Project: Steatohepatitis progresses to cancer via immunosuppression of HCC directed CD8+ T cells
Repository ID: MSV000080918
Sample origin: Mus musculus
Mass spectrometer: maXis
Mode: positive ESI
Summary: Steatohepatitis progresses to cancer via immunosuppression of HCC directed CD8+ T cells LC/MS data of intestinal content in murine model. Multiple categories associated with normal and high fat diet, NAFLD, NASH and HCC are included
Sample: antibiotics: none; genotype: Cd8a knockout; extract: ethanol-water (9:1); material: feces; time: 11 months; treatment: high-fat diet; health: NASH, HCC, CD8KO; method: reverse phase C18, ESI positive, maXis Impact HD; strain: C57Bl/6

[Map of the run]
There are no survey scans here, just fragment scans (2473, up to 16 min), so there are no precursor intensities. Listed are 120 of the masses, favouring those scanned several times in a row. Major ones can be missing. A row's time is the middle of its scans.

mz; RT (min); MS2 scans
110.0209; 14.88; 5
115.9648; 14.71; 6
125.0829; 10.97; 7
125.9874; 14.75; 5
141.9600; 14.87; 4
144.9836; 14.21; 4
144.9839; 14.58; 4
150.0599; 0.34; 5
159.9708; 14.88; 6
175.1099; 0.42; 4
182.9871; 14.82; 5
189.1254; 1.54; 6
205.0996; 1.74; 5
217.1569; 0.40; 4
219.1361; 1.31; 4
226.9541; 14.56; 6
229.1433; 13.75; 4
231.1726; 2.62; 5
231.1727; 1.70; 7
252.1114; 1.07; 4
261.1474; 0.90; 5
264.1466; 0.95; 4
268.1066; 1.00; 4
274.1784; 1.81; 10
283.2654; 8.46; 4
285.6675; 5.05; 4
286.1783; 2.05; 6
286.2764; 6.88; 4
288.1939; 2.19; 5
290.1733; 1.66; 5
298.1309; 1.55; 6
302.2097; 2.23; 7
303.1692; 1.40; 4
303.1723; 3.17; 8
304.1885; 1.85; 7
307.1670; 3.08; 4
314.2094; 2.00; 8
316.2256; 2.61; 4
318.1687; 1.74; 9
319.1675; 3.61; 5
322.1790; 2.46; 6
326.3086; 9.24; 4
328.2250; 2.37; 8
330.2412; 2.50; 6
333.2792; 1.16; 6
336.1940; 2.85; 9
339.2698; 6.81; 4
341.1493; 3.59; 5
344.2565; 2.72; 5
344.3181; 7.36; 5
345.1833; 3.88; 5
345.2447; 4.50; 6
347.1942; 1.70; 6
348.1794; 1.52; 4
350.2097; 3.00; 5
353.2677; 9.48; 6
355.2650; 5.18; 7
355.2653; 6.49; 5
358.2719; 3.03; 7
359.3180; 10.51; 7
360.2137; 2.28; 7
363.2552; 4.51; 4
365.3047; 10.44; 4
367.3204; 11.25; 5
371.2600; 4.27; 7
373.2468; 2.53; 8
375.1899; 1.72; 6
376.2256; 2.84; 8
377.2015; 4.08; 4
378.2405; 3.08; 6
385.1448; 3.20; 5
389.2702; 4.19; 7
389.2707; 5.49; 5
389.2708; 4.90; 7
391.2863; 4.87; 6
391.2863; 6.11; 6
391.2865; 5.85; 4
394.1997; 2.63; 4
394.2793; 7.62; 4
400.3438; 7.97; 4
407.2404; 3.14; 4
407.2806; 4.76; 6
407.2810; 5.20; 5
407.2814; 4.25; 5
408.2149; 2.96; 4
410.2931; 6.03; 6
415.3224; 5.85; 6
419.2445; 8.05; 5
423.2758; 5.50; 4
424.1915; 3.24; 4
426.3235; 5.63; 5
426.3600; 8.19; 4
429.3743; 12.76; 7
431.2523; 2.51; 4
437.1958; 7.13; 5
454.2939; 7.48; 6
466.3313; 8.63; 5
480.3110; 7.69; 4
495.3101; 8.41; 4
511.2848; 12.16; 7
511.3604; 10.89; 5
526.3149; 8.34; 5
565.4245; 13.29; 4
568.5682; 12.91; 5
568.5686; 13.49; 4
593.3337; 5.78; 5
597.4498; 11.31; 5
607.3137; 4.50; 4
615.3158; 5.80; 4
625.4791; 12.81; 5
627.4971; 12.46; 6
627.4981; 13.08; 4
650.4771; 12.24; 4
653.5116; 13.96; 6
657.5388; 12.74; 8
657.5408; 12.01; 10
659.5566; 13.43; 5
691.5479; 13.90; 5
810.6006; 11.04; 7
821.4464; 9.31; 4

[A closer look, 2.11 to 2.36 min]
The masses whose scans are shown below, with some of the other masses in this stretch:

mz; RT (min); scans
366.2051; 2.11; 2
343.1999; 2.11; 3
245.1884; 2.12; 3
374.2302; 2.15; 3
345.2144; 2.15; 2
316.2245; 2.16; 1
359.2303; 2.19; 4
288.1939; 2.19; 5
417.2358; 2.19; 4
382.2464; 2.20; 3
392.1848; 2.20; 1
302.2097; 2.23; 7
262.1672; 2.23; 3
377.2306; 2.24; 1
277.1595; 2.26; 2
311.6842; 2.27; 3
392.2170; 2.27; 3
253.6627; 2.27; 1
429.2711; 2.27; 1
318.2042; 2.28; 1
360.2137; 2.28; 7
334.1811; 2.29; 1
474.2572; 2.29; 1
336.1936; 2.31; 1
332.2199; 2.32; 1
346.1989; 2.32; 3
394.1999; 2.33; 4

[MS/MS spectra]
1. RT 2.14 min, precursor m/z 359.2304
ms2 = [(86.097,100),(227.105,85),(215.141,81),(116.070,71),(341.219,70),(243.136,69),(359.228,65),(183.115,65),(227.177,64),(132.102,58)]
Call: Ion C16H31N4O5+, likely [M+H]+ of C16H30N4O5; structure open. This scan alone may not settle the call.
Annotated peaks: 86.097 C5H12N+ | 116.070 C5H10NO2+ | 132.102 C6H14NO2+ | 183.115 C14H15+ | 227.177 C12H23N2O2+ | 243.136 C11H19N2O4+ | 341.219 C16H29N4O4+ | 359.228 C16H31N4O5+ precursor

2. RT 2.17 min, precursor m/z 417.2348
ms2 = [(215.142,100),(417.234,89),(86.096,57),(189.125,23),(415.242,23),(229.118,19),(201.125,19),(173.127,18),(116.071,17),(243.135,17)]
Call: Ion C18H33N4O7+, likely [M+H]+ of C18H32N4O7; structure open. This scan alone may not settle the call.
Annotated peaks: 86.096 C5H12N+ | 116.071 C5H10NO2+ | 173.127 C8H17N2O2+ | 229.118 C10H17N2O4+ | 417.234 C18H33N4O7+ precursor

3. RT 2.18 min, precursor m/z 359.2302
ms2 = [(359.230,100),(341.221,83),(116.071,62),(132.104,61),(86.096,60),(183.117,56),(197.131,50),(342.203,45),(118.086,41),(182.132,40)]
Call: Ion C16H31N4O5+, likely [M+H]+ of C16H30N4O5; structure open. This scan alone may not settle the call.
Annotated peaks: 86.096 C5H12N+ | 116.071 C5H10NO2+ | 118.086 C5H12NO2+ | 132.104 C6H14NO2+ | 183.117 C14H15+ | 341.221 C16H29N4O4+ | 342.203 C16H28N3O5+ | 359.230 C16H31N4O5+ precursor

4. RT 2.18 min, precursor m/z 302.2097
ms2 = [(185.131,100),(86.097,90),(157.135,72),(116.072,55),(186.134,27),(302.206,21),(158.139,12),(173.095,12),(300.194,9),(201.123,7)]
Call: Ion C14H28N3O4+, likely [M+H]+ of C14H27N3O4; structure open. This scan alone may not settle the call.
Annotated peaks: 86.097 C5H12N+ | 116.072 C5H10NO2+ | 157.135 C8H17N2O+ | 173.095 C12H13O+ | 201.123 C9H17N2O3+ | 302.206 C14H28N3O4+ precursor
Possible structures for C14H27N3O4 [M+H]+ (probability): Ala-Leu-Val, CC(C)CC(NC(=O)C(C)N)C(=O)NC(C(=O)O)C(C)C: 16% | Ala-Ile-Val, CCC(C)C(NC(=O)C(C)N)C(=O)NC(C(=O)O)C(C)C: 8% | Ala-Val-Leu, CC(C)CC(NC(=O)C(NC(=O)C(C)N)C(C)C)C(=O)O: 3% | none of these: 73%

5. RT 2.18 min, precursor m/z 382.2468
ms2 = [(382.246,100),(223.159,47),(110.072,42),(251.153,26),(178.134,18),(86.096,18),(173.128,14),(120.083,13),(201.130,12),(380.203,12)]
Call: Ion C18H32N5O4+, likely [M+H]+ of C18H31N5O4; structure open. This scan alone may not settle the call.
Annotated peaks: 86.096 C5H12N+ | 110.072 C5H8N3+ | 173.128 C8H17N2O2+ | 178.134 C10H16N3+ | 382.246 C18H32N5O4+ precursor

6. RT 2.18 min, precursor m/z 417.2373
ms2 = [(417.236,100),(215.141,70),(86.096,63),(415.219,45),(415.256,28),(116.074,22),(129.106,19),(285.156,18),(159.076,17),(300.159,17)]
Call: Ion C18H33N4O7+, likely [M+H]+ of C18H32N4O7; structure open. This scan alone may not settle the call.
Annotated peaks: 86.096 C5H12N+ | 159.076 C6H11N2O3+ | 285.156 C12H21N4O4+ | 417.236 C18H33N4O7+ precursor

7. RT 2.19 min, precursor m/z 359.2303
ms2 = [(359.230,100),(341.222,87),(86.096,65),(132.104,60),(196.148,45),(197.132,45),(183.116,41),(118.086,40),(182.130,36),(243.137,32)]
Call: [M+H]+ of C16H30N4O5; a weak lead is Gln-Val-Leu, CC(C)CC(NC(=O)C(NC(=O)C(N)CCC(N)=O)C(C)C)C(=O)O or something close to it.
Annotated peaks: 86.096 C5H12N+ | 118.086 C5H12NO2+ | 132.104 C6H14NO2+ | 183.116 C14H15+ | 341.222 C16H29N4O4+ | 359.230 C16H31N4O5+ precursor

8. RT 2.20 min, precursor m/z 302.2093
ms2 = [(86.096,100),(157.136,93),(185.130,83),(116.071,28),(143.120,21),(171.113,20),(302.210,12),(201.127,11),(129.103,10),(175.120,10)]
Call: Ion C14H28N3O4+, likely [M+H]+ of C14H27N3O4; structure open.
Annotated peaks: 86.096 C5H12N+ | 116.071 C5H10NO2+ | 129.103 C6H13N2O+ | 171.113 C8H15N2O2+ | 185.130 C9H17N2O2+ | 302.210 C14H28N3O4+ precursor
Possible structures for C14H27N3O4 [M+H]+ (probability): Ala-Leu-Val, CC(C)CC(NC(=O)C(C)N)C(=O)NC(C(=O)O)C(C)C: 17% | Ala-Ile-Val, CCC(C)C(NC(=O)C(C)N)C(=O)NC(C(=O)O)C(C)C: 9% | Ala-Val-Leu, CC(C)CC(NC(=O)C(NC(=O)C(C)N)C(C)C)C(=O)O: 3% | none of these: 71%

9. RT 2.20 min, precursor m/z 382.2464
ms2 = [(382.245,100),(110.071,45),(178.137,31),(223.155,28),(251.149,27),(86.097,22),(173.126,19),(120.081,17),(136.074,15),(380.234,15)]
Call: Ion formula probably C18H32N5O4+.
Annotated peaks: 86.097 C5H12N+ | 110.071 C5H8N3+ | 120.081 C8H10N+ | 223.155 C11H19N4O+ | 251.149 C12H19N4O2+ | 382.245 C18H32N5O4+ precursor
Possible structures for C18H31N5O4 [M+H]+ (probability): CC(C)CC(NC(=O)C(CC(C)C)NC(=O)C(N)Cc1cnc[nH]1)C(=O)O: 19% | CC(C)CC(N)C(=O)NC(Cc1cnc[nH]1)C(=O)NC(CC(C)C)C(=O)O: 10% | CCC(C)C(NC(=O)C(N)Cc1cnc[nH]1)C(=O)NC(CC(C)C)C(=O)O: 5% | CCC(C)C(NC(=O)C(Cc1cnc[nH]1)NC(=O)C(N)CC(C)C)C(=O)O: 5% | CCC(C)C(NC(=O)C(NC(=O)C(N)Cc1cnc[nH]1)C(C)CC)C(=O)O: 4% | none of these: 57%

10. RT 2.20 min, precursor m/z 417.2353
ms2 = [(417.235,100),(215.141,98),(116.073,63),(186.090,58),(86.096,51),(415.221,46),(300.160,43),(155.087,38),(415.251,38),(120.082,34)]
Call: Ion C18H33N4O7+, likely [M+H]+ of C18H32N4O7; structure open. This scan alone may not settle the call.
Annotated peaks: 86.096 C5H12N+ | 120.082 C8H10N+ | 186.090 C12H12NO+ | 417.235 C18H33N4O7+ precursor

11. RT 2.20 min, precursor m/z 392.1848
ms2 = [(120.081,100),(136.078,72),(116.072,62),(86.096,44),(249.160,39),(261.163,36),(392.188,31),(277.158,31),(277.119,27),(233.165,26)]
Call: Low-mass fragments fit 116.072 C5H10NO2+, 86.096 C5H12N+. Commonly read as 86.096 (leucine or isoleucine immonium), though other structures fit.

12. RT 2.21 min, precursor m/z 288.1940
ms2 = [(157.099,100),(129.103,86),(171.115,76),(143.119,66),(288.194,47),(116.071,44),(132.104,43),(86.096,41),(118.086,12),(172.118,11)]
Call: Ion C13H26N3O4+, likely [M+H]+ of C13H25N3O4; structure open. Class: Carboxylic acids and derivatives.
Annotated peaks: 86.096 C5H12N+ | 116.071 C5H10NO2+ | 118.086 C5H12NO2+ | 129.103 C6H13N2O+ | 132.104 C6H14NO2+ | 143.119 C7H15N2O+ | 288.194 C13H26N3O4+ precursor
Possible structures for C13H25N3O4 [M+H]+ (probability): Gly-Val-Leu, CC(C)CC(NC(=O)C(NC(=O)CN)C(C)C)C(=O)O: 16% | Gly-Leu-Val, CC(C)CC(NC(=O)CN)C(=O)NC(C(=O)O)C(C)C: 11% | Gly-Val-Ile, CCC(C)C(NC(=O)C(NC(=O)CN)C(C)C)C(=O)O: 9% | Gly-Ile-Val, CCC(C)C(NC(=O)CN)C(=O)NC(C(=O)O)C(C)C: 7% | none of these: 57%

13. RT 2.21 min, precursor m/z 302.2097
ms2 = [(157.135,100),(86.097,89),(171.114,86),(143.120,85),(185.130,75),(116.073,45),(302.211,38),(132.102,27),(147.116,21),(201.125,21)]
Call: Ion C14H28N3O4+, likely [M+H]+ of C14H27N3O4; structure open.
Annotated peaks: 86.097 C5H12N+ | 132.102 C6H14NO2+ | 147.116 C11H15+ | 171.114 C8H15N2O2+ | 185.130 C9H17N2O2+
Possible structures for C14H27N3O4 [M+H]+ (probability): Ala-Leu-Val, CC(C)CC(NC(=O)C(C)N)C(=O)NC(C(=O)O)C(C)C: 17% | Ala-Ile-Val, CCC(C)C(NC(=O)C(C)N)C(=O)NC(C(=O)O)C(C)C: 9% | Ala-Val-Leu, CC(C)CC(NC(=O)C(NC(=O)C(C)N)C(C)C)C(=O)O: 3% | none of these: 71%

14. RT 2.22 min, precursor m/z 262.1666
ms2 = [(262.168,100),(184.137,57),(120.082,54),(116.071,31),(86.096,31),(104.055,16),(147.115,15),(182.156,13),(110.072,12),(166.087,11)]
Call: Low-mass fragments fit 116.071 C5H10NO2+, 86.096 C5H12N+. Commonly read as 86.096 (leucine or isoleucine immonium), though other structures fit.

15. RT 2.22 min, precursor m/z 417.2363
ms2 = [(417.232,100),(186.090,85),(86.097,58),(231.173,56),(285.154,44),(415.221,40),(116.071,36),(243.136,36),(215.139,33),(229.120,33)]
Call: Ion C18H33N4O7+, likely [M+H]+ of C18H32N4O7; structure open. This scan alone may not settle the call.
Annotated peaks: 86.097 C5H12N+ | 116.071 C5H10NO2+ | 186.090 C12H12NO+ | 215.139 C10H19N2O3+ | 231.173 C16H23O+ | 285.154 C12H21N4O4+ | 417.232 C18H33N4O7+ precursor

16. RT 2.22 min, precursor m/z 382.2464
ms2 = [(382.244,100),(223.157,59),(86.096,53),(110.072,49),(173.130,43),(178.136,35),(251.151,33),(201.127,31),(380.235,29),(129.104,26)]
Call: Ion C18H32N5O4+, likely [M+H]+ of C18H31N5O4; structure open. This scan alone may not settle the call.
Annotated peaks: 86.096 C5H12N+ | 110.072 C5H8N3+ | 129.104 C6H13N2O+ | 173.130 C8H17N2O2+ | 201.127 C14H17O+ | 382.244 C18H32N5O4+ precursor
Possible structures for C18H31N5O4 [M+H]+ (probability): CC(C)CC(NC(=O)C(CC(C)C)NC(=O)C(N)Cc1cnc[nH]1)C(=O)O: 5% | CCC(C)C(NC(=O)C(NC(=O)C(N)Cc1cnc[nH]1)C(C)CC)C(=O)O: 5% | CCC(C)C(NC(=O)C(N)Cc1cnc[nH]1)C(=O)NC(CC(C)C)C(=O)O: 3% | none of these: 87%

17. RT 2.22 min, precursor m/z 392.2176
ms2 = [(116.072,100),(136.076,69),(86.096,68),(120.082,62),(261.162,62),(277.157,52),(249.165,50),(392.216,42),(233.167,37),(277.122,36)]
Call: Ion formula probably C20H30N3O5+. This scan alone may not settle the call.
Annotated peaks: 86.096 C5H12N+ | 116.072 C5H10NO2+ | 120.082 C8H10N+ | 136.076 C8H10NO+ | 233.167 C14H21N2O+ | 249.165 C19H21+ | 261.162 C15H21N2O2+ | 277.122 C19H17O2+ | 392.216 C20H30N3O5+ precursor
Possible structures for C20H29N3O5 [M+H]+ (probability): Tyr-Pro-Ile, CCC(C)C(NC(=O)C1CCCN1C(=O)C(N)Cc1ccc(O)cc1)C(=O)O: 5% | Tyr-Pro-Leu, CC(C)CC(NC(=O)C1CCCN1C(=O)C(N)Cc1ccc(O)cc1)C(=O)O: 5% | none of these: 90%

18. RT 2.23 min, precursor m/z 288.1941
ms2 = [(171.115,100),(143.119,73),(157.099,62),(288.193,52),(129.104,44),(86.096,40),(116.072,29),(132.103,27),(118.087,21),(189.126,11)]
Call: Ion C13H26N3O4+, likely [M+H]+ of C13H25N3O4; structure open.
Annotated peaks: 86.096 C5H12N+ | 116.072 C5H10NO2+ | 118.087 C5H12NO2+ | 132.103 C6H14NO2+ | 143.119 C7H15N2O+ | 157.099 C12H13+ | 171.115 C8H15N2O2+ | 288.193 C13H26N3O4+ precursor
Possible structures for C13H25N3O4 [M+H]+ (probability): Gly-Val-Leu, CC(C)CC(NC(=O)C(NC(=O)CN)C(C)C)C(=O)O: 16% | Gly-Leu-Val, CC(C)CC(NC(=O)CN)C(=O)NC(C(=O)O)C(C)C: 11% | Gly-Val-Ile, CCC(C)C(NC(=O)C(NC(=O)CN)C(C)C)C(=O)O: 9% | Gly-Ile-Val, CCC(C)C(NC(=O)CN)C(=O)NC(C(=O)O)C(C)C: 7% | none of these: 57%

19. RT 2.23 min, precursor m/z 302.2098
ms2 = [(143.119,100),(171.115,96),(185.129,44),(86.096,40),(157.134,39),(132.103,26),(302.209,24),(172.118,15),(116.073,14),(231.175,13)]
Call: Ion C14H28N3O4+, likely [M+H]+ of C14H27N3O4; structure open.
Annotated peaks: 86.096 C5H12N+ | 132.103 C6H14NO2+ | 143.119 C7H15N2O+ | 157.134 C8H17N2O+ | 185.129 C9H17N2O2+ | 302.209 C14H28N3O4+ precursor
Possible structures for C14H27N3O4 [M+H]+ (probability): Ala-Leu-Val, CC(C)CC(NC(=O)C(C)N)C(=O)NC(C(=O)O)C(C)C: 17% | Ala-Ile-Val, CCC(C)C(NC(=O)C(C)N)C(=O)NC(C(=O)O)C(C)C: 9% | Ala-Val-Leu, CC(C)CC(NC(=O)C(NC(=O)C(C)N)C(C)C)C(=O)O: 3% | none of these: 71%

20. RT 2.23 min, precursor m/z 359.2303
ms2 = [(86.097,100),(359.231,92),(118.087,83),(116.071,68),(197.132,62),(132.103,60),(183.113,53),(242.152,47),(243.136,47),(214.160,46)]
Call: Ion C16H31N4O5+, likely [M+H]+ of C16H30N4O5; structure open. This scan alone may not settle the call.
Annotated peaks: 86.097 C5H12N+ | 116.071 C5H10NO2+ | 118.087 C5H12NO2+ | 132.103 C6H14NO2+ | 183.113 C9H15N2O2+ | 214.160 C15H20N+ | 243.136 C11H19N2O4+ | 359.231 C16H31N4O5+ precursor

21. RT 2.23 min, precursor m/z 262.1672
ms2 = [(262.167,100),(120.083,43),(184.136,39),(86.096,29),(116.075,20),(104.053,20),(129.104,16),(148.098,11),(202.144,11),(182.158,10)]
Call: Ion formula probably C12H24NO5+. This scan alone may not settle the call.

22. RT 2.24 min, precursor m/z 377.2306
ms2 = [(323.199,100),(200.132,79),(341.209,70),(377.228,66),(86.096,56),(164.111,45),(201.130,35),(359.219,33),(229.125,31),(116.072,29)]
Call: Ion C17H33N2O7+, likely [M+H]+ of C17H32N2O7; structure open.
Annotated peaks: 86.096 C5H12N+ | 116.072 C5H10NO2+ | 323.199 C17H27N2O4+ | 341.209 C17H29N2O5+ | 359.219 C17H31N2O6+ | 377.228 C17H33N2O7+ precursor

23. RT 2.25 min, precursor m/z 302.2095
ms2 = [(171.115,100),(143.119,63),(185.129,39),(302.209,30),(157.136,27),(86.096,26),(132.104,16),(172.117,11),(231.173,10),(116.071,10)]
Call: Ion C14H28N3O4+, likely [M+H]+ of C14H27N3O4; structure open.
Annotated peaks: 86.096 C5H12N+ | 116.071 C5H10NO2+ | 143.119 C7H15N2O+ | 171.115 C8H15N2O2+ | 185.129 C9H17N2O2+ | 302.209 C14H28N3O4+ precursor
Possible structures for C14H27N3O4 [M+H]+ (probability): Ala-Leu-Val, CC(C)CC(NC(=O)C(C)N)C(=O)NC(C(=O)O)C(C)C: 17% | Ala-Ile-Val, CCC(C)C(NC(=O)C(C)N)C(=O)NC(C(=O)O)C(C)C: 9% | Ala-Val-Leu, CC(C)CC(NC(=O)C(NC(=O)C(C)N)C(C)C)C(=O)O: 3% | none of these: 71%

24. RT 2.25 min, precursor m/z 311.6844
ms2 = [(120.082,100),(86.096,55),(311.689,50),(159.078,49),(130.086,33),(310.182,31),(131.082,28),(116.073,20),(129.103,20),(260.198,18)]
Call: Low-mass fragments fit 86.096 C5H12N+. Commonly read as 86.096 (leucine or isoleucine immonium), though other structures fit.

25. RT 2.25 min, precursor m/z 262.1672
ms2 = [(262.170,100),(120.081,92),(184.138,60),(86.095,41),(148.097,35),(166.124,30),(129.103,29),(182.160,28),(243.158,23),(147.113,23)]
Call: Low-mass fragments fit 86.095 C5H12N+. Commonly read as 86.095 (leucine or isoleucine immonium), though other structures fit.

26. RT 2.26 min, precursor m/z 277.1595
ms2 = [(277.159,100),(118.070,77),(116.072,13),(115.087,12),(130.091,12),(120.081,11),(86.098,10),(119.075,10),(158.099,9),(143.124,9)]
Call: Low-mass fragments fit 116.072 C5H10NO2+, 115.087 C5H11N2O+, 86.098 C5H12N+.

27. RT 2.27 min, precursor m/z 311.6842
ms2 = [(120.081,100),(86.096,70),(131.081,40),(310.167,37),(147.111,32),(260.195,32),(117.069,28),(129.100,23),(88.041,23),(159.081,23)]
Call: Low-mass fragments fit 86.096 C5H12N+. Commonly read as 86.096 (leucine or isoleucine immonium), though other structures fit.

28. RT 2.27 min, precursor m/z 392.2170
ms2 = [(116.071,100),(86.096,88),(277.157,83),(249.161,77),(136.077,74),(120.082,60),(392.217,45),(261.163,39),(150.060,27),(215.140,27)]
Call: Ion C20H30N3O5+, likely [M+H]+ of C20H29N3O5; structure open. This scan alone may not settle the call.
Annotated peaks: 86.096 C5H12N+ | 116.071 C5H10NO2+ | 120.082 C8H10N+ | 136.077 C8H10NO+ | 215.140 C10H19N2O3+ | 392.217 C20H30N3O5+ precursor
Possible structures for C20H29N3O5 [M+H]+ (probability): Tyr-Pro-Ile, CCC(C)C(NC(=O)C1CCCN1C(=O)C(N)Cc1ccc(O)cc1)C(=O)O: 6% | Tyr-Pro-Leu, CC(C)CC(NC(=O)C1CCCN1C(=O)C(N)Cc1ccc(O)cc1)C(=O)O: 5% | none of these: 89%

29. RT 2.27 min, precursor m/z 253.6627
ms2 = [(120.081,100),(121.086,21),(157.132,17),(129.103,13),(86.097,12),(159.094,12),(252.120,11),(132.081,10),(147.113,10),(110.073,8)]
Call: No annotation.

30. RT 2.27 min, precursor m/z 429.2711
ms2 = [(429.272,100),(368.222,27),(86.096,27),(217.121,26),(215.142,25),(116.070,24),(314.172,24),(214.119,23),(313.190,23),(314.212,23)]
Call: Ion formula C20H37N4O6+; adduct and structure open. Class: Polypeptides. This scan alone may not settle the call.
Annotated peaks: 86.096 C5H12N+ | 116.070 C5H10NO2+ | 214.119 C9H16N3O3+ | 217.121 C14H17O2+ | 368.222 C18H30N3O5+ | 429.272 C20H37N4O6+ precursor

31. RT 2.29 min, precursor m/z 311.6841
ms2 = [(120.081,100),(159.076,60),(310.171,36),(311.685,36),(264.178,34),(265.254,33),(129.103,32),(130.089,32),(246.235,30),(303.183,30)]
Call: Unknown.

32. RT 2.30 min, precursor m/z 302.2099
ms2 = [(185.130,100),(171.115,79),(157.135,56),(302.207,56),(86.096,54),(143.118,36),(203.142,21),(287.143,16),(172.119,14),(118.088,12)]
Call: Ion C14H28N3O4+, likely [M+H]+ of C14H27N3O4; structure open.
Annotated peaks: 86.096 C5H12N+ | 118.088 C5H12NO2+ | 143.118 C7H15N2O+ | 171.115 C13H15+ | 302.207 C14H28N3O4+ precursor
Possible structures for C14H27N3O4 [M+H]+ (probability): Ala-Leu-Val, CC(C)CC(NC(=O)C(C)N)C(=O)NC(C(=O)O)C(C)C: 18% | Ala-Ile-Val, CCC(C)C(NC(=O)C(C)N)C(=O)NC(C(=O)O)C(C)C: 9% | Ala-Val-Leu, CC(C)CC(NC(=O)C(NC(=O)C(C)N)C(C)C)C(=O)O: 3% | none of these: 70%

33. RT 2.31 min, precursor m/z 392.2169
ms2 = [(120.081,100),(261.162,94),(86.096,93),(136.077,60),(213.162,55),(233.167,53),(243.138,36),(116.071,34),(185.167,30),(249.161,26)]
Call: Ion C20H30N3O5+, likely [M+H]+ of C20H29N3O5; structure open. This scan alone may not settle the call.
Annotated peaks: 86.096 C5H12N+ | 116.071 C5H10NO2+ | 120.081 C8H10N+ | 185.167 C10H21N2O+ | 233.167 C14H21N2O+ | 243.138 C16H19O2+ | 261.162 C15H21N2O2+
Possible structures for C20H29N3O5 [M+H]+ (probability): Tyr-Pro-Ile, CCC(C)C(NC(=O)C1CCCN1C(=O)C(N)Cc1ccc(O)cc1)C(=O)O: 6% | Tyr-Pro-Leu, CC(C)CC(NC(=O)C1CCCN1C(=O)C(N)Cc1ccc(O)cc1)C(=O)O: 5% | none of these: 89%

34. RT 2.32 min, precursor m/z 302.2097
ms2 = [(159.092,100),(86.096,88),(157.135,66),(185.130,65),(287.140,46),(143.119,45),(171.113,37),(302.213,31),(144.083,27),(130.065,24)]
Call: Ion C14H28N3O4+, likely [M+H]+ of C14H27N3O4; structure open.
Annotated peaks: 86.096 C5H12N+ | 130.065 C9H8N+ | 143.119 C7H15N2O+ | 159.092 C10H11N2+ | 171.113 C8H15N2O2+ | 185.130 C9H17N2O2+

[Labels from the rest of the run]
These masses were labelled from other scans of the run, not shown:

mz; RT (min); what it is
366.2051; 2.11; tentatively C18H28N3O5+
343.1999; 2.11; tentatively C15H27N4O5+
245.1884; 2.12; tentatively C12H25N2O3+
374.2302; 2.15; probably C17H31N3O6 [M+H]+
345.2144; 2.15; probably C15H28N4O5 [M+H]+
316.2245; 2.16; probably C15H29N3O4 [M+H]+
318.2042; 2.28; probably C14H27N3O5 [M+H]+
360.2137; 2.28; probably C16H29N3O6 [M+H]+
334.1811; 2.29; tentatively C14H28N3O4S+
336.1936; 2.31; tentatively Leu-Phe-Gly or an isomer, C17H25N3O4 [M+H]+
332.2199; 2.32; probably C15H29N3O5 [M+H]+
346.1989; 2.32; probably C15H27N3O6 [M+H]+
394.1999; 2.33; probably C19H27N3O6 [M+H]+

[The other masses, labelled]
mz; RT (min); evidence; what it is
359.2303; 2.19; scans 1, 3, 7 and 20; tentatively Gln-Val-Leu or an isomer, C16H30N4O5 [M+H]+
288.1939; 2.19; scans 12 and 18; probably C13H25N3O4 [M+H]+
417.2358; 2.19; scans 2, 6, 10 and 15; probably C18H32N4O7 [M+H]+
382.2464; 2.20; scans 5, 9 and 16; probably C18H31N5O4 [M+H]+
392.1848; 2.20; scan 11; unknown
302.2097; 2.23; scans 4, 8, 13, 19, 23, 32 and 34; probably C14H27N3O4 [M+H]+
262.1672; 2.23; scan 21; tentatively C12H24NO5+
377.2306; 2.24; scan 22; probably C17H32N2O7 [M+H]+
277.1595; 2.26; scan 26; unknown
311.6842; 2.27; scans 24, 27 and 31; unknown
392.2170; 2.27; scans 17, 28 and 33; probably C20H29N3O5 [M+H]+
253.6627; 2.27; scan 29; unknown
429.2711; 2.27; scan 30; probably C20H37N4O6+
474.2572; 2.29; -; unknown